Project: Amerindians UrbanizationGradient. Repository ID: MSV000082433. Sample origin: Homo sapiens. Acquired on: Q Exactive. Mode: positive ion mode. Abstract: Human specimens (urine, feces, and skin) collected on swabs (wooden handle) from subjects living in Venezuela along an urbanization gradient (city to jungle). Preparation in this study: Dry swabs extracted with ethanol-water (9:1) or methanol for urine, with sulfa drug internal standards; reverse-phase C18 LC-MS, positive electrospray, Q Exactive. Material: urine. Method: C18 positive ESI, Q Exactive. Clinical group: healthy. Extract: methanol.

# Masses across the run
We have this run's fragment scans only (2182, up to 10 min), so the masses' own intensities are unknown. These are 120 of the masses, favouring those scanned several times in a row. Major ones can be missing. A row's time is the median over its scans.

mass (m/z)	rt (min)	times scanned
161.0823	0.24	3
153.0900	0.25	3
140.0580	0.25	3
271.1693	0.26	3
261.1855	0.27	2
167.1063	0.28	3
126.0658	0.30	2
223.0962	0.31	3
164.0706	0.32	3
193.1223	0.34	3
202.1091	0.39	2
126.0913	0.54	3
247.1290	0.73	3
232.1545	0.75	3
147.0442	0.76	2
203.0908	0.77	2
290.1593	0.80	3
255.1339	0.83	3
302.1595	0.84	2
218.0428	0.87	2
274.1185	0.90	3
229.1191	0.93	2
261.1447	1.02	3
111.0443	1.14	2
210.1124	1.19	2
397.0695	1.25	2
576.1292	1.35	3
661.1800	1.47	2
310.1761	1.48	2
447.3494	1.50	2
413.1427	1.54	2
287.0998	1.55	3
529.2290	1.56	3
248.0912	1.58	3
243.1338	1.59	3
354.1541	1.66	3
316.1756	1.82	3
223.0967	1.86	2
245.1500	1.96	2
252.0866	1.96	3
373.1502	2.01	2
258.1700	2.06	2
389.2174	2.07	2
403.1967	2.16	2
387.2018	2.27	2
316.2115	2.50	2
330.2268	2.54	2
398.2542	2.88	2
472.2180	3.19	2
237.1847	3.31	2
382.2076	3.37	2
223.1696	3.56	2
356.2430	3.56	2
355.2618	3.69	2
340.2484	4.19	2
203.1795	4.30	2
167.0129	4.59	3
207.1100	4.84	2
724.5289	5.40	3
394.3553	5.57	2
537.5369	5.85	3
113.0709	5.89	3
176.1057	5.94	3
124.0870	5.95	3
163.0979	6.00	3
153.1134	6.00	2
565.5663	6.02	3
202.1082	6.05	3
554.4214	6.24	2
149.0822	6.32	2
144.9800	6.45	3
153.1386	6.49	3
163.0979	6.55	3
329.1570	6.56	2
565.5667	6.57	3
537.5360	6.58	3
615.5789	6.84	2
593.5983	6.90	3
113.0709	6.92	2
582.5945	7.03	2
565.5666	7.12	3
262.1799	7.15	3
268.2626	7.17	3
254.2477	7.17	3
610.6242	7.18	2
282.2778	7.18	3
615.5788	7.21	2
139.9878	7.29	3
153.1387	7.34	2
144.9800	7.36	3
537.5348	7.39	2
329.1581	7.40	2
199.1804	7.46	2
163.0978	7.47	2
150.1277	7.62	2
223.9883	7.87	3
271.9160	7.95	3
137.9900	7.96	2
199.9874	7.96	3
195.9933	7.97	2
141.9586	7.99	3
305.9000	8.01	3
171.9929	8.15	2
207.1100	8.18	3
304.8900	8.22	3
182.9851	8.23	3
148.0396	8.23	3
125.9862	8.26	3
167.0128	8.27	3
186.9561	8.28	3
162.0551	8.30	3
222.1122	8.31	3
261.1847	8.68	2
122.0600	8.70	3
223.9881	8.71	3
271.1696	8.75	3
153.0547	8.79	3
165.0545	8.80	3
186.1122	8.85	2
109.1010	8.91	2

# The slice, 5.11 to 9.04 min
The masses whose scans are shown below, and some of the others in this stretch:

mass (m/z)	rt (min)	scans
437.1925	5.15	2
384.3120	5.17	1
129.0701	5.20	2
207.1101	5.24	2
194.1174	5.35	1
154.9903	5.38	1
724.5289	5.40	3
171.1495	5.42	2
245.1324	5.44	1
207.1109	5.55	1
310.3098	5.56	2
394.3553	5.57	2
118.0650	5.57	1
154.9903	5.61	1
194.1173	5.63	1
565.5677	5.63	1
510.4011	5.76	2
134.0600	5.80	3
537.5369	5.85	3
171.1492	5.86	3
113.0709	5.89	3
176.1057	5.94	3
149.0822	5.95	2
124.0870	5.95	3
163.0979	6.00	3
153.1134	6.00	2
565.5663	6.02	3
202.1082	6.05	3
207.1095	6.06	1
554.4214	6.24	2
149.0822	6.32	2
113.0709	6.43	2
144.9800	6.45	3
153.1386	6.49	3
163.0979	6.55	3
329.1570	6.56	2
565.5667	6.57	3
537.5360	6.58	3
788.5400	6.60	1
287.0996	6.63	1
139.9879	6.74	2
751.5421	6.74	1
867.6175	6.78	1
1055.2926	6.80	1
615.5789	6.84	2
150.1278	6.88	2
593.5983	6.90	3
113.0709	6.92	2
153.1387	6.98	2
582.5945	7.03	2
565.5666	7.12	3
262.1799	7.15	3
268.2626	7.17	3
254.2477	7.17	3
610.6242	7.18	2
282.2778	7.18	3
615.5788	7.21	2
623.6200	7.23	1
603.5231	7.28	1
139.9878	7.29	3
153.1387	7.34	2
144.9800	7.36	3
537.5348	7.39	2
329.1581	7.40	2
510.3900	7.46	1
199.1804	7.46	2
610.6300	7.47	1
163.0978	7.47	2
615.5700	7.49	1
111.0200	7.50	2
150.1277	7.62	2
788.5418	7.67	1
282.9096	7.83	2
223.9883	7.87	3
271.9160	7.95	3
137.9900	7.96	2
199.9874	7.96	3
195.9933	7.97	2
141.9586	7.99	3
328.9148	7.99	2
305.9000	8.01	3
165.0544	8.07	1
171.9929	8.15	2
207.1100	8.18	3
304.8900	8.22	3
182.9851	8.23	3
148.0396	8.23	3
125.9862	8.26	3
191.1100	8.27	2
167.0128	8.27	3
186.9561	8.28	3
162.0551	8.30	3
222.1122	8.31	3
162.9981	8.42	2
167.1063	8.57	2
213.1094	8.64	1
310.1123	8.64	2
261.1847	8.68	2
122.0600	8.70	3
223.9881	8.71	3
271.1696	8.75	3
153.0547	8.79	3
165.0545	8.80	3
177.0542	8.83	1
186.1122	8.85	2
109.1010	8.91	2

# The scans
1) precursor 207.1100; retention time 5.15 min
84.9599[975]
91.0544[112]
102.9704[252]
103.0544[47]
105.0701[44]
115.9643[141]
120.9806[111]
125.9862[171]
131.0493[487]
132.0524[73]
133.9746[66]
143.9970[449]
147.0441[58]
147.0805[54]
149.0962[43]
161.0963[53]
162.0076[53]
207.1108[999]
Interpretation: Tentative composition C9H16N2NaO2+. This ion alone may not settle the call. Much of the strong signal is not assigned to this ion.

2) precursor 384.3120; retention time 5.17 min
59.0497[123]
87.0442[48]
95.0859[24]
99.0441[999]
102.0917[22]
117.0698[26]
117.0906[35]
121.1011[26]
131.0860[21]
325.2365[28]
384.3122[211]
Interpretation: Probably CAR 15:1, C22H42NO4, as [M]+. Confidence 0.76.
Peaks: 59.0497 C3H7O+; 87.0442 C4H7O2+; 99.0441 C5H7O2+; 384.3122 C22H42NO4+ (precursor)

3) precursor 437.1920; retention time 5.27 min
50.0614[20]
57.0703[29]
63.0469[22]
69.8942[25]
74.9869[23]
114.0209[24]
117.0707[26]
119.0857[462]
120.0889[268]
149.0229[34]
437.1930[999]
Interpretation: Tentative composition C24H30NaO6+. A better scan would help confirm this. Confidence 0.80.
Possible structures for C24H30O6 [M+Na]+ (probability): CCc1ccc(C2OC3COC(c4ccc(CC)cc4)OC3C(C(O)CO)O2)cc1: 0.10; not listed: 0.90
Peaks: 57.0703 C4H9+; 117.0707 C9H9+; 119.0857 C9H11+; 149.0229 C8H5O3+; 437.1930 C24H30NaO6+ (precursor)

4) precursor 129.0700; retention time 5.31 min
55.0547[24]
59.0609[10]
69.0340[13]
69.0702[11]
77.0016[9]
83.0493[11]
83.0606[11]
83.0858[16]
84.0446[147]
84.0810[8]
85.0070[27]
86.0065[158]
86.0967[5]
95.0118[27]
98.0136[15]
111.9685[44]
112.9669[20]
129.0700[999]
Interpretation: Tentative composition C10H9+.

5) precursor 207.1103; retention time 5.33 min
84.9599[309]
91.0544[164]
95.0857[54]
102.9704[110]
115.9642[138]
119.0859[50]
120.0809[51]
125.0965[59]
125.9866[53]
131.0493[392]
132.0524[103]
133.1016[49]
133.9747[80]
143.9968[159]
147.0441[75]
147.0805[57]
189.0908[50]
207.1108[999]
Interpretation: Tentative composition C9H16N2NaO2+. This ion alone may not settle the call. Much of the strong signal is not assigned to this ion.

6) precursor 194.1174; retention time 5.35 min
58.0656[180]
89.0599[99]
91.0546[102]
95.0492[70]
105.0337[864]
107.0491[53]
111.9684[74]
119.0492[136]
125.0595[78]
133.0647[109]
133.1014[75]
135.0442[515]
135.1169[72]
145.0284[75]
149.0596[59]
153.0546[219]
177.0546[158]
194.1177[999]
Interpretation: Tentative composition C11H16NO2+. Confidence 0.57.
Peaks: 58.0656 C3H8N+ (C8H8O2 lost); 91.0546 C7H7+ (C4H9NO2 lost); 95.0492 C6H7O+ (C5H9NO lost); 105.0337 C7H5O+ (C4H11NO lost); 107.0491 C7H7O+ (C4H9NO lost); 119.0492 C8H7O+ (C3H9NO lost); 125.0595 C7H9O2+ (C4H7N lost); 133.0647 C9H9O+ (C2H7NO lost); 133.1014 C10H13+ (CH3NO2 lost); 135.0442 C8H7O2+ (C3H9N lost); 135.1169 C10H15+ (CHNO2 lost); 149.0596 C9H9O2+ (C2H7N lost); 194.1177 C11H16NO2+ (precursor)

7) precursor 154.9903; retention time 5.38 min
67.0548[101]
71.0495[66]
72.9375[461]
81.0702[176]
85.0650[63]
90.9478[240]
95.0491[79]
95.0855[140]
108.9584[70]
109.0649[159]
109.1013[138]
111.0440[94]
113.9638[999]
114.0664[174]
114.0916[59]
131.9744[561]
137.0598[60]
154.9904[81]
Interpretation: Reads as inorganic or metal-containing ion. Confidence 0.80.

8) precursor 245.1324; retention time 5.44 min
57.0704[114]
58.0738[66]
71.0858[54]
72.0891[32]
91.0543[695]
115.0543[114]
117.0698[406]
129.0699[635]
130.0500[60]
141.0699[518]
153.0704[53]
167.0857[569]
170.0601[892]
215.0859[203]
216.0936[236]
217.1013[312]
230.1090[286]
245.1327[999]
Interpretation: The ion is C19H17+. Confidence 1.00.
Peaks: 57.0704 C4H9+ (C15H8 lost); 91.0543 C7H7+ (C12H10 lost); 115.0543 C9H7+ (C10H10 lost); 117.0698 C9H9+ (C10H8 lost); 129.0699 C10H9+ (C9H8 lost); 141.0699 C11H9+ (C8H8 lost); 153.0704 C12H9+ (C7H8 lost); 167.0857 C13H11+ (C6H6 lost); 215.0859 C17H11+ (C2H6 lost); 216.0936 C17H12+•; 217.1013 C17H13+ (C2H4 lost); 230.1090 C18H14+•; 245.1327 C19H17+ (precursor)

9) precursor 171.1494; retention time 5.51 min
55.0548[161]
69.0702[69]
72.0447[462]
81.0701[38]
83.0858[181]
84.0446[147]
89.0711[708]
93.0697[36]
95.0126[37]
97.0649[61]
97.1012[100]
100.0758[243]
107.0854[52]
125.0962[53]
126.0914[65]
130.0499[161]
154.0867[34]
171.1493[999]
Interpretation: Tentatively 3-Cyclohexyl-1,1-dimethylurea, CN(C)C(=O)NC1CCCCC1 or a related isomer (C9H18N2O, [M+H]+). Confidence 0.57.
Possible structures for C9H18N2O [M+H]+ (probability): 3-Cyclohexyl-1,1-dimethylurea, CN(C)C(=O)NC1CCCCC1: 0.45; not listed: 0.55
Peaks: 55.0548 C4H7+ (C5H12N2O lost); 69.0702 C5H9+ (C4H10N2O lost); 72.0447 C3H6NO+ (C6H13N lost); 81.0701 C6H9+ (C3H10N2O lost); 83.0858 C6H11+ (C3H8N2O lost); 84.0446 C4H6NO+ (C5H13N lost); 89.0711 C3H9N2O+ (C6H10 lost); 93.0697 C7H9+; 97.0649 C6H9O+ (C3H10N2 lost); 97.1012 C7H13+ (C2H6N2O lost); 100.0758 C5H10NO+ (C4H9N lost); 107.0854 C8H11+; 125.0962 C8H13O+ (CH6N2 lost); 126.0914 C7H12NO+ (C2H7N lost); 171.1493 C9H19N2O+ (precursor)

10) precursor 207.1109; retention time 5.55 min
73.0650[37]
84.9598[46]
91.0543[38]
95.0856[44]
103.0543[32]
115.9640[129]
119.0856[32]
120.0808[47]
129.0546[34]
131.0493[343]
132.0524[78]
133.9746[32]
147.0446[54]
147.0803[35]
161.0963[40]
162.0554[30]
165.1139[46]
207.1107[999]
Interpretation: Low-mass fragments fit 120.0808 C8H10N+, 119.0856 C9H11+, 103.0543 C8H7+, 95.0856 C7H11+, 91.0543 C7H7+, 73.0650 C4H9O+.

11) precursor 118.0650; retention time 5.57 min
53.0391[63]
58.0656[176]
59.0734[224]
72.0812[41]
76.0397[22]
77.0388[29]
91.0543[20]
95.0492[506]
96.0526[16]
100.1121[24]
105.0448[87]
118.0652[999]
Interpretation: The ion is C8H8N+.

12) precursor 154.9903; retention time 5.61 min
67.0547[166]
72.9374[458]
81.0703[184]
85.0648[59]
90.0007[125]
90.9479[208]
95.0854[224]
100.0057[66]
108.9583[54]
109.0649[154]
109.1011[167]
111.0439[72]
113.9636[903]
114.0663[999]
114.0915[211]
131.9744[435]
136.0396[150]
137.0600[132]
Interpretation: Likely iron adduct ion: FeC4H7N2O+. Confidence 0.89.

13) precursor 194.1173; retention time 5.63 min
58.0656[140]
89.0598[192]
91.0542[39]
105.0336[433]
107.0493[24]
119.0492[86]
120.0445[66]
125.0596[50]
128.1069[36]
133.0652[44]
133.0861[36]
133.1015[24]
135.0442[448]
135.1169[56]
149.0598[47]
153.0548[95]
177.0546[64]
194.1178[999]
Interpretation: Likely formula C11H15NO2 ([M+H]+, ion C11H16NO2+). Confidence 0.85.
Possible structures for C11H15NO2 [M+H]+ (probability): Butyl 4-aminobenzoate, CCCCOC(=O)c1ccc(N)cc1: 0.17; N-(3-hydroxypropyl)-3-methylbenzamide, Cc1cccc(C(=O)NCCCO)c1: 0.03; not listed: 0.80
Peaks: 58.0656 C3H8N+ (C8H8O2 lost); 91.0542 C7H7+ (C4H9NO2 lost); 105.0336 C7H5O+ (C4H11NO lost); 107.0493 C7H7O+ (C4H9NO lost); 119.0492 C8H7O+ (C3H9NO lost); 120.0445 C7H6NO+ (C4H10O lost); 125.0596 C7H9O2+ (C4H7N lost); 128.1069 C7H14NO+ (C4H2O lost); 133.0652 C9H9O+ (C2H7NO lost); 133.1015 C10H13+ (CH3NO2 lost); 135.0442 C8H7O2+ (C3H9N lost); 135.1169 C10H15+ (CHNO2 lost); 149.0598 C9H9O2+ (C2H7N lost); 194.1178 C11H16NO2+ (precursor)

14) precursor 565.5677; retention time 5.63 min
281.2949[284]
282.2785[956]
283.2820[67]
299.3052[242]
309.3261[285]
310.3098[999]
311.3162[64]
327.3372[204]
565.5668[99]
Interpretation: [M+H]+ of C36H72N2O2; probably N-[2-(hexadecanoylamino)ethyl]octadecanamide, CCCCCCCCCCCCCCCCCC(=O)NCCNC(=O)CCCCCCCCCCCCCCC or a near isomer. Confidence 0.73. Likely class: Fatty Acyls.
Peaks: 281.2949 C18H37N2+; 282.2785 C18H36NO+; 299.3052 C18H39N2O+; 309.3261 C20H41N2+; 310.3098 C20H40NO+; 327.3372 C20H43N2O+; 565.5668 C36H73N2O2+ (precursor)

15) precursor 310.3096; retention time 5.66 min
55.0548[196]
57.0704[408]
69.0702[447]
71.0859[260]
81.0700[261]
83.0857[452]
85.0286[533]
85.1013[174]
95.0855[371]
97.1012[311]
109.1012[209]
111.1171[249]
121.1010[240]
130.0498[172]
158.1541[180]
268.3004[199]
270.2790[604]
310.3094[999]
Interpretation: Tentative composition C20H40NO+. A better scan would help confirm this. Confidence 0.69.
Peaks: 55.0548 C4H7+; 57.0704 C4H9+; 69.0702 C5H9+; 71.0859 C5H11+; 81.0700 C6H9+; 83.0857 C6H11+; 85.1013 C6H13+; 95.0855 C7H11+; 97.1012 C7H13+; 109.1012 C8H13+; 111.1171 C8H15+ (C12H25NO lost); 121.1010 C9H13+; 158.1541 C9H20NO+ (C11H20 lost); 268.3004 C18H38N+ (C2H2O lost); 270.2790 C17H36NO+ (C3H4 lost); 310.3094 C20H40NO+ (precursor)

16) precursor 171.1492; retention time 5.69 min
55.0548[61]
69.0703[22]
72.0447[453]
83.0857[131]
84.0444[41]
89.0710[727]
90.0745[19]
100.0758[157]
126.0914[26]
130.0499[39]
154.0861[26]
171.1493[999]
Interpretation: Tentatively 3-Cyclohexyl-1,1-dimethylurea, CN(C)C(=O)NC1CCCCC1 or a related isomer (C9H18N2O, [M+H]+). Confidence 0.58.
Possible structures for C9H18N2O [M+H]+ (probability): 3-Cyclohexyl-1,1-dimethylurea, CN(C)C(=O)NC1CCCCC1: 0.46; not listed: 0.54
Peaks: 55.0548 C4H7+ (C5H12N2O lost); 72.0447 C3H6NO+ (C6H13N lost); 83.0857 C6H11+ (C3H8N2O lost); 84.0444 C4H6NO+ (C5H13N lost); 89.0710 C3H9N2O+ (C6H10 lost); 100.0758 C5H10NO+ (C4H9N lost); 171.1493 C9H19N2O+ (precursor)

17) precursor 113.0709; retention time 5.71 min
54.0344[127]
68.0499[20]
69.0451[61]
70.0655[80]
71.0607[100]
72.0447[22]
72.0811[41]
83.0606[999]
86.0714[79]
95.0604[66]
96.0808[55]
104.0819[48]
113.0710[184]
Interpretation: Likely formula C5H8N2O ([M+H]+, ion C5H9N2O+). Confidence 0.75.
Peaks: 54.0344 C3H4N+ (C2H5NO lost); 69.0451 C3H5N2+ (C2H4O lost); 70.0655 C4H8N+ (HNCO lost); 71.0607 C3H7N2+ (C2H2O lost); 83.0606 C4H7N2+ (CH2O lost); 95.0604 C5H7N2+ (H2O lost); 113.0710 C5H9N2O+ (precursor)

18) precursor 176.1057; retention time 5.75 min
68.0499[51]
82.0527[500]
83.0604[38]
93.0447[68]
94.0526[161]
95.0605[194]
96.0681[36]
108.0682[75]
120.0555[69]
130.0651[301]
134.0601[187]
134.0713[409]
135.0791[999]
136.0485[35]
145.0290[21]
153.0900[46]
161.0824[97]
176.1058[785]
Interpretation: Losses from the precursor: C2H6O to 130.0651. Low-mass fragments fit 130.0651 C9H8N+, 120.0555 C6H6N3+, 68.0499 C4H6N+. Possible markers: 130.0651 (indole methylene).

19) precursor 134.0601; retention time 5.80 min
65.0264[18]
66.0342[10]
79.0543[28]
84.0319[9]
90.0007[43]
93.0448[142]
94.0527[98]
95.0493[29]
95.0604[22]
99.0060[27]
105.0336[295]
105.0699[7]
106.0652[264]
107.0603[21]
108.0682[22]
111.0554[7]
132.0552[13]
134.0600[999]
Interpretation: Likely formula C8H7NO ([M+H]+, ion C8H8NO+). Confidence 0.71.
Possible structures for C8H7NO [M+H]+ (probability): 2-Oxindole, O=C1Cc2ccccc2N1: 0.30; Isoindolin-1-one, OC1=NCc2ccccc21: 0.10; 3-hydroxyindole, Oc1c[nH]c2ccccc12: 0.09; not listed: 0.51
Peaks: 79.0543 C6H7+ (C2HNO lost); 105.0336 C7H5O+ (CH3N lost); 106.0652 C7H8N+ (CO lost); 134.0600 C8H8NO+ (precursor)

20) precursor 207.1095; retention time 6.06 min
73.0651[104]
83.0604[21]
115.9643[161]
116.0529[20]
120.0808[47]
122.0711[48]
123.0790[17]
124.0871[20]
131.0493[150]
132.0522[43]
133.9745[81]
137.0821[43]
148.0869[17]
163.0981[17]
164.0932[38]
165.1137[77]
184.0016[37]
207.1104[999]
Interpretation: Low-mass fragments fit 148.0869 C8H10N3+, 83.0604 C4H7N2+, 73.0651 C4H9O+.

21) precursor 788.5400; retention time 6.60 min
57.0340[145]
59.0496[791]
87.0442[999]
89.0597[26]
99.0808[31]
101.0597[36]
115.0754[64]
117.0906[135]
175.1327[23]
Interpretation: Low-mass fragments fit 87.0442 C4H7O2+, 59.0496 C3H7O+, 57.0340 C3H5O+.

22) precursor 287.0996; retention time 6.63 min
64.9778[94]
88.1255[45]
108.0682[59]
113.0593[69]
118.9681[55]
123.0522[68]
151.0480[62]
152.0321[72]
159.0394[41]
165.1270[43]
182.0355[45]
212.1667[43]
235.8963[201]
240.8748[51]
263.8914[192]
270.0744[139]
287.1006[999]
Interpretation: The ion is C13H16N2NaO4+. A better scan would help confirm this.

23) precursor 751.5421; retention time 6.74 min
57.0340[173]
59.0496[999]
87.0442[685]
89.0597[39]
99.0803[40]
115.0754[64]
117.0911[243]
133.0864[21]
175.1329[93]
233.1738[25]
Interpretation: Candidate ion formulas, none certain: C47H76O5P+, score 0.12. Low-mass fragments fit 87.0442 C4H7O2+, 59.0496 C3H7O+, 57.0340 C3H5O+.

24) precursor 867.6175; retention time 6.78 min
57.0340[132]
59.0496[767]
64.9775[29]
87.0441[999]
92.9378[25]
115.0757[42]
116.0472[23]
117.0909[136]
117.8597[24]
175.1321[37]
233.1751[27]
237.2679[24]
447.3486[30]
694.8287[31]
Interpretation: Low-mass fragments fit 87.0441 C4H7O2+, 59.0496 C3H7O+, 57.0340 C3H5O+.

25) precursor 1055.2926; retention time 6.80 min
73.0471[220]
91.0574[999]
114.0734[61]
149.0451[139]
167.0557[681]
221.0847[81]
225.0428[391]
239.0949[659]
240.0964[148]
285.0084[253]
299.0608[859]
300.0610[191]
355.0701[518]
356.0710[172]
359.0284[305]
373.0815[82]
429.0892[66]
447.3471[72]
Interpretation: Reads as siloxane background ion. Confidence 0.95.

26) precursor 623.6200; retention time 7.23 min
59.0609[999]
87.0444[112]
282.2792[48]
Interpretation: Candidate ion formulas, none certain: C38H79N4O2+, score 0.29. Low-mass fragments fit 87.0444 C4H7O2+, 59.0609 C2H7N2+.

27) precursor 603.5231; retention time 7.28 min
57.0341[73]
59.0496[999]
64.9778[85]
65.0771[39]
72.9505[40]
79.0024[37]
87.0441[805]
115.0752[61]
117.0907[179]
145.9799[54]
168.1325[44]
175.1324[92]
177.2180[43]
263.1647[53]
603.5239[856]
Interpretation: Candidate ion formulas, none certain: C35H71O7+, score 0.23. Low-mass fragments fit 87.0441 C4H7O2+, 59.0496 C3H7O+, 57.0341 C3H5O+.

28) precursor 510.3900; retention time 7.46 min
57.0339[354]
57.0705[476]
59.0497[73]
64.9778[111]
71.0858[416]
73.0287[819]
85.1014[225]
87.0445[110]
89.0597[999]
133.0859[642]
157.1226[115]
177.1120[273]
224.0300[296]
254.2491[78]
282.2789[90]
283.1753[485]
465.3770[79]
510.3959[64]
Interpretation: Candidate ion formulas, none certain: C26H57NO6P+, score 0.15. Low-mass fragments fit 157.1226 C9H17O2+, 89.0597 C4H9O2+, 87.0445 C4H7O2+, 85.1014 C6H13+, 73.0287 C3H5O2+, 71.0858 C5H11+, 59.0497 C3H7O+, 57.0705 C4H9+, 57.0339 C3H5O+. Possible markers: 89.0597 (polyethylene glycol unit).

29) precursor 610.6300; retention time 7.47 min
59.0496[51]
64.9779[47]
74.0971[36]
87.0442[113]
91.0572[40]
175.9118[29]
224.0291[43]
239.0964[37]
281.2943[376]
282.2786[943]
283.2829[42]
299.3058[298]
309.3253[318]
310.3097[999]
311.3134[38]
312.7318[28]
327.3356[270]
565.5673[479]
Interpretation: Low-mass fragments fit 87.0442 C4H7O2+, 59.0496 C3H7O+.

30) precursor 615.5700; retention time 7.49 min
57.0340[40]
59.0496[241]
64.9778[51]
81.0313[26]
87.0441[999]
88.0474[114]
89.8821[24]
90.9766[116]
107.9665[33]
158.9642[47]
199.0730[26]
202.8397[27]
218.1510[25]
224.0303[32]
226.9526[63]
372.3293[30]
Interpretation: Candidate ion formulas, none certain: C41H75O3+, score 0.37. Low-mass fragments fit 87.0441 C4H7O2+, 59.0496 C3H7O+.

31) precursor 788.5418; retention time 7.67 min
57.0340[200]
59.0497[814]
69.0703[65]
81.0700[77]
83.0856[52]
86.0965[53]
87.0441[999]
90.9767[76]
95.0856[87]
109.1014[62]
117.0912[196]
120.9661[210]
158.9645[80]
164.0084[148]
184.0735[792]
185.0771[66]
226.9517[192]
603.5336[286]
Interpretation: Probably PS 36:2, C42H78NO10P, as [M+H]+. A better scan would help confirm this. Confidence 0.78.
Peaks: 57.0340 C3H5O+; 59.0497 C3H7O+; 69.0703 C5H9+; 81.0700 C6H9+; 83.0856 C6H11+; 86.0965 C5H12N+; 87.0441 C4H7O2+; 95.0856 C7H11+; 109.1014 C8H13+; 117.0912 C6H13O2+; 184.0735 C5H15NO4P+; 603.5336 C39H71O4+ (C3H8NO6P lost)

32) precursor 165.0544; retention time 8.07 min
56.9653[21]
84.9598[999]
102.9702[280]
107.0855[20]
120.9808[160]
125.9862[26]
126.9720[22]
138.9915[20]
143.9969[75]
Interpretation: Likely calcium adduct ion: CaC3H13N2O3+. Confidence 0.56.

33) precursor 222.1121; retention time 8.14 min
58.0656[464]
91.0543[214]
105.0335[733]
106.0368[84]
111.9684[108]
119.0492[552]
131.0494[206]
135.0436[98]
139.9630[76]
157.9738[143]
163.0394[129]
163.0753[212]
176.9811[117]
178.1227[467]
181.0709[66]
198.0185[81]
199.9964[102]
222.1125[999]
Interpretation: Likely formula C12H16NO3 ([M]+, ion C12H16NO3+). Confidence 0.74.
Possible structures for C12H16NO3 [M]+ (probability): C[N+](C)(C)C(C(=O)O)C(=O)c1ccccc1 (in silico): 0.17; not listed: 0.83
Peaks: 58.0656 C3H8N+ (C9H8O3 lost); 91.0543 C7H7+ (C5H9NO3 lost); 105.0335 C7H5O+ (C5H11NO2 lost); 119.0492 C8H7O+ (C4H9NO2 lost); 131.0494 C9H7O+ (C3H9NO2 lost); 135.0436 C8H7O2+ (C4H9NO lost); 163.0394 C9H7O3+ (C3H9N lost); 163.0753 C10H11O2+ (C2H5NO lost); 178.1227 C11H16NO+ (CO2 lost); 222.1125 C12H16NO3+ (precursor)

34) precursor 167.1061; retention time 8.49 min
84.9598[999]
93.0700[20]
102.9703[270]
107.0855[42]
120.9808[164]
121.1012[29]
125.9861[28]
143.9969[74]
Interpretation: Tentative composition C10H15O2+. Much of the strong signal is not assigned to this ion.

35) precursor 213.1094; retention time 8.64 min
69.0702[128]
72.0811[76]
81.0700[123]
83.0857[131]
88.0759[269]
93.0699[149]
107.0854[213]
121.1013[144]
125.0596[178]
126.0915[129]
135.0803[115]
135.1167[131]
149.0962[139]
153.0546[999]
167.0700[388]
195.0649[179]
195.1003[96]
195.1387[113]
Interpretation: Tentative composition C9H18NaO4+. This spectrum alone may not be enough to confirm it. Much of the strong signal is not assigned to this ion.

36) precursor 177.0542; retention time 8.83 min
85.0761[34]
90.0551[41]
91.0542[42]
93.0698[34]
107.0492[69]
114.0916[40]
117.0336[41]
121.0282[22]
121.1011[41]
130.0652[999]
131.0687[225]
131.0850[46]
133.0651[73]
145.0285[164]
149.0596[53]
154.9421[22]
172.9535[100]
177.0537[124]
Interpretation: Tentative composition C10H9O3+. Much of the strong signal is not assigned to this ion.

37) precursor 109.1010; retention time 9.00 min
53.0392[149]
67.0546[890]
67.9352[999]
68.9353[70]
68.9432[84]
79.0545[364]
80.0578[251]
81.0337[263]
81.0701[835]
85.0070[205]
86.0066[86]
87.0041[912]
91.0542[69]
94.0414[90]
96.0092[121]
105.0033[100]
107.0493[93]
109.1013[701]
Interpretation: The ion is C8H13+.

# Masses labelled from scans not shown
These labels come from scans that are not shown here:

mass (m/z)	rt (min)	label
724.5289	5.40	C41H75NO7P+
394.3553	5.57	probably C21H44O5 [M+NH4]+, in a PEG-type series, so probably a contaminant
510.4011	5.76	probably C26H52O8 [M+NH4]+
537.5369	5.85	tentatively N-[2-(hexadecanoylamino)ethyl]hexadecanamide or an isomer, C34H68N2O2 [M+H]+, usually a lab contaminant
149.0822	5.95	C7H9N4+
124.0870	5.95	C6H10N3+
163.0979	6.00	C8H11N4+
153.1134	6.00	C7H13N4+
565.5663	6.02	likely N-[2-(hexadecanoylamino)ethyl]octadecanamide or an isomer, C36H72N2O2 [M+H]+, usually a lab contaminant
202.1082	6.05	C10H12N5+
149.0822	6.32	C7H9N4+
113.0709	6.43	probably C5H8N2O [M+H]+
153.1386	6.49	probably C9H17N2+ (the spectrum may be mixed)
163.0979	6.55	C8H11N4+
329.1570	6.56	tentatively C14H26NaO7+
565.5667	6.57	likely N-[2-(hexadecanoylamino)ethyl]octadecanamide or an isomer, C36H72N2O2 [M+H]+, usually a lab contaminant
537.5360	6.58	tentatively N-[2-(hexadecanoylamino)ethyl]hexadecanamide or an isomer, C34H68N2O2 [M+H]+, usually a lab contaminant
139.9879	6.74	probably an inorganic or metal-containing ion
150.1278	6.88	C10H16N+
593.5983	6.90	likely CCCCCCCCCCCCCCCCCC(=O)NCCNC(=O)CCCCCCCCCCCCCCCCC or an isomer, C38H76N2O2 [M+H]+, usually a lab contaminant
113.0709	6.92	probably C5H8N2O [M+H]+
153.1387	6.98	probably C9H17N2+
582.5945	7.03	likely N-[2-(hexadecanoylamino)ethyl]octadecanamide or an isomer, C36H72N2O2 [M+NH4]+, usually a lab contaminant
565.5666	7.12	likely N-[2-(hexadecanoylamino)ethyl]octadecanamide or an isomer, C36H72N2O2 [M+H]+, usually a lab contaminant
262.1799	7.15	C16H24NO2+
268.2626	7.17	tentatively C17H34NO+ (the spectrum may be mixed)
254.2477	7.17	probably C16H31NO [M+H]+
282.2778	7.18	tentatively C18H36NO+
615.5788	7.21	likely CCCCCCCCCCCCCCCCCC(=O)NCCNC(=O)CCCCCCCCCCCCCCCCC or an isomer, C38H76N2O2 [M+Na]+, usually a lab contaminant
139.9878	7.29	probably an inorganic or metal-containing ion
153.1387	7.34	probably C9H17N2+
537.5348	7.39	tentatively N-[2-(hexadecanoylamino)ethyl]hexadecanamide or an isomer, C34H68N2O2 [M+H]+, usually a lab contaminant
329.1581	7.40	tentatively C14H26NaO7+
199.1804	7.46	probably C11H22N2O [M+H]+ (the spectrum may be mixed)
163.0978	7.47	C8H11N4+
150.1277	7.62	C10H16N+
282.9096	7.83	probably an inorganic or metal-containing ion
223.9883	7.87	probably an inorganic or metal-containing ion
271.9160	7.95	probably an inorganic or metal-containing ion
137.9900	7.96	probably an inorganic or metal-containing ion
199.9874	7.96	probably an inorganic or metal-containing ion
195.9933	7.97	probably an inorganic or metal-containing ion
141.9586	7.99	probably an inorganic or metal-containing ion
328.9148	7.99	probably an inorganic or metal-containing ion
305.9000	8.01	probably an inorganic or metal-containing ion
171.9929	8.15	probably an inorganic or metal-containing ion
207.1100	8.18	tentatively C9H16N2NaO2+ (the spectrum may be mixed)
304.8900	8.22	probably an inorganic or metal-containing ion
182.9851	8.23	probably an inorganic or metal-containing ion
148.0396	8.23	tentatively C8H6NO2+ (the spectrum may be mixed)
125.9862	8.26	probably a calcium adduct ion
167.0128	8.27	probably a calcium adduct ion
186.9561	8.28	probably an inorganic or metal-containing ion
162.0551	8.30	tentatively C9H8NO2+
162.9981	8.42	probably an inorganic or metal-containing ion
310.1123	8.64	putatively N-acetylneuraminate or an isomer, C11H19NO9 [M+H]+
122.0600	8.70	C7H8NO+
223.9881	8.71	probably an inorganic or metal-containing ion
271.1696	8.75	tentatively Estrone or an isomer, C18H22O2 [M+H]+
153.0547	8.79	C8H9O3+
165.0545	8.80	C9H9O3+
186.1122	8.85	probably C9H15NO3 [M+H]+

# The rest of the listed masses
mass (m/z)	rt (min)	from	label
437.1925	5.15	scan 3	tentatively C24H30NaO6+
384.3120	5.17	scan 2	likely CAR 15:1, C22H42NO4 [M]+
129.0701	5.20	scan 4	tentatively C10H9+
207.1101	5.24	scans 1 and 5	tentatively C9H16N2NaO2+ (the spectrum may be mixed)
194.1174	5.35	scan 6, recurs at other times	tentatively C11H16NO2+ (perhaps background, or a peak's tail)
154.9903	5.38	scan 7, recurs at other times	probably an inorganic or metal-containing ion (perhaps background, or a peak's tail)
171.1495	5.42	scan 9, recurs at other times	tentatively 3-Cyclohexyl-1,1-dimethylurea or an isomer, C9H18N2O [M+H]+ (perhaps background, or a peak's tail)
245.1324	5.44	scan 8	C19H17+
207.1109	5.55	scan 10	unknown
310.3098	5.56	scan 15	tentatively C20H40NO+
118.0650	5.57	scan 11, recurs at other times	probably C8H8N+ (perhaps background, or a peak's tail)
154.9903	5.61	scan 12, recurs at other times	probably an iron adduct ion (perhaps background, or a peak's tail)
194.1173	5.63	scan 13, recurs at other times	probably C11H15NO2 [M+H]+ (perhaps background, or a peak's tail)
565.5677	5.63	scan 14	likely N-[2-(hexadecanoylamino)ethyl]octadecanamide or an isomer, C36H72N2O2 [M+H]+, usually a lab contaminant
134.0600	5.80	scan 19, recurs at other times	probably C8H7NO [M+H]+ (perhaps background, or a peak's tail)
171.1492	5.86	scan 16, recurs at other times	tentatively 3-Cyclohexyl-1,1-dimethylurea or an isomer, C9H18N2O [M+H]+ (perhaps background, or a peak's tail)
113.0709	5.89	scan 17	probably C5H8N2O [M+H]+
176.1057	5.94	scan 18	unknown
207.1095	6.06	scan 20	unknown
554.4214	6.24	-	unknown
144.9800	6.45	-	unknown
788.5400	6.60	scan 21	unknown
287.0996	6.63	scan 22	probably C13H16N2NaO4+
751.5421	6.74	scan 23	unknown
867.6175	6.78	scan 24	unknown
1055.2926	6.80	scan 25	probably a siloxane background ion
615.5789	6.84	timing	probably [M+Na]+ of the molecule that gives 593.5983 (C38H76N2O2), usually a lab contaminant
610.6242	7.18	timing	probably [M+NH4]+ of the molecule that gives 615.5788 (C38H76N2O2), usually a lab contaminant
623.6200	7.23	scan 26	unknown
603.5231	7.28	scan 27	unknown
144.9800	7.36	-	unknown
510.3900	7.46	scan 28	unknown
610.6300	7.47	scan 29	unknown
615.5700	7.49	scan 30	unknown
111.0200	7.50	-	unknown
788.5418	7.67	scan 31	likely PS 36:2, C42H78NO10P [M+H]+
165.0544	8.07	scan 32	probably a calcium adduct ion
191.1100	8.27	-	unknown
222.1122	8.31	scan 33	probably C12H16NO3 [M]+
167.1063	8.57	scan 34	tentatively C10H15O2+ (the spectrum may be mixed)
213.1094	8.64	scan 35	tentatively C9H18NaO4+ (the spectrum may be mixed)
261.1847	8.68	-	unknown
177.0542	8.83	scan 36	tentatively C10H9O3+ (the spectrum may be mixed)
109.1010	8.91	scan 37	probably C8H13+

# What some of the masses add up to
- At 6.90 min, 2 masses probably come from one molecule, likely CCCCCCCCCCCCCCCCCC(=O)NCCNC(=O)CCCCCCCCCCCCCCCCC or an isomer (C38H76N2O2), usually a lab contaminant: 593.5983 [M+H]+ and 615.5789 [M+Na]+.
- At 7.21 min, 2 masses probably come from one molecule, likely CCCCCCCCCCCCCCCCCC(=O)NCCNC(=O)CCCCCCCCCCCCCCCCC or an isomer (C38H76N2O2), usually a lab contaminant: 615.5788 [M+Na]+ and 610.6242 [M+NH4]+.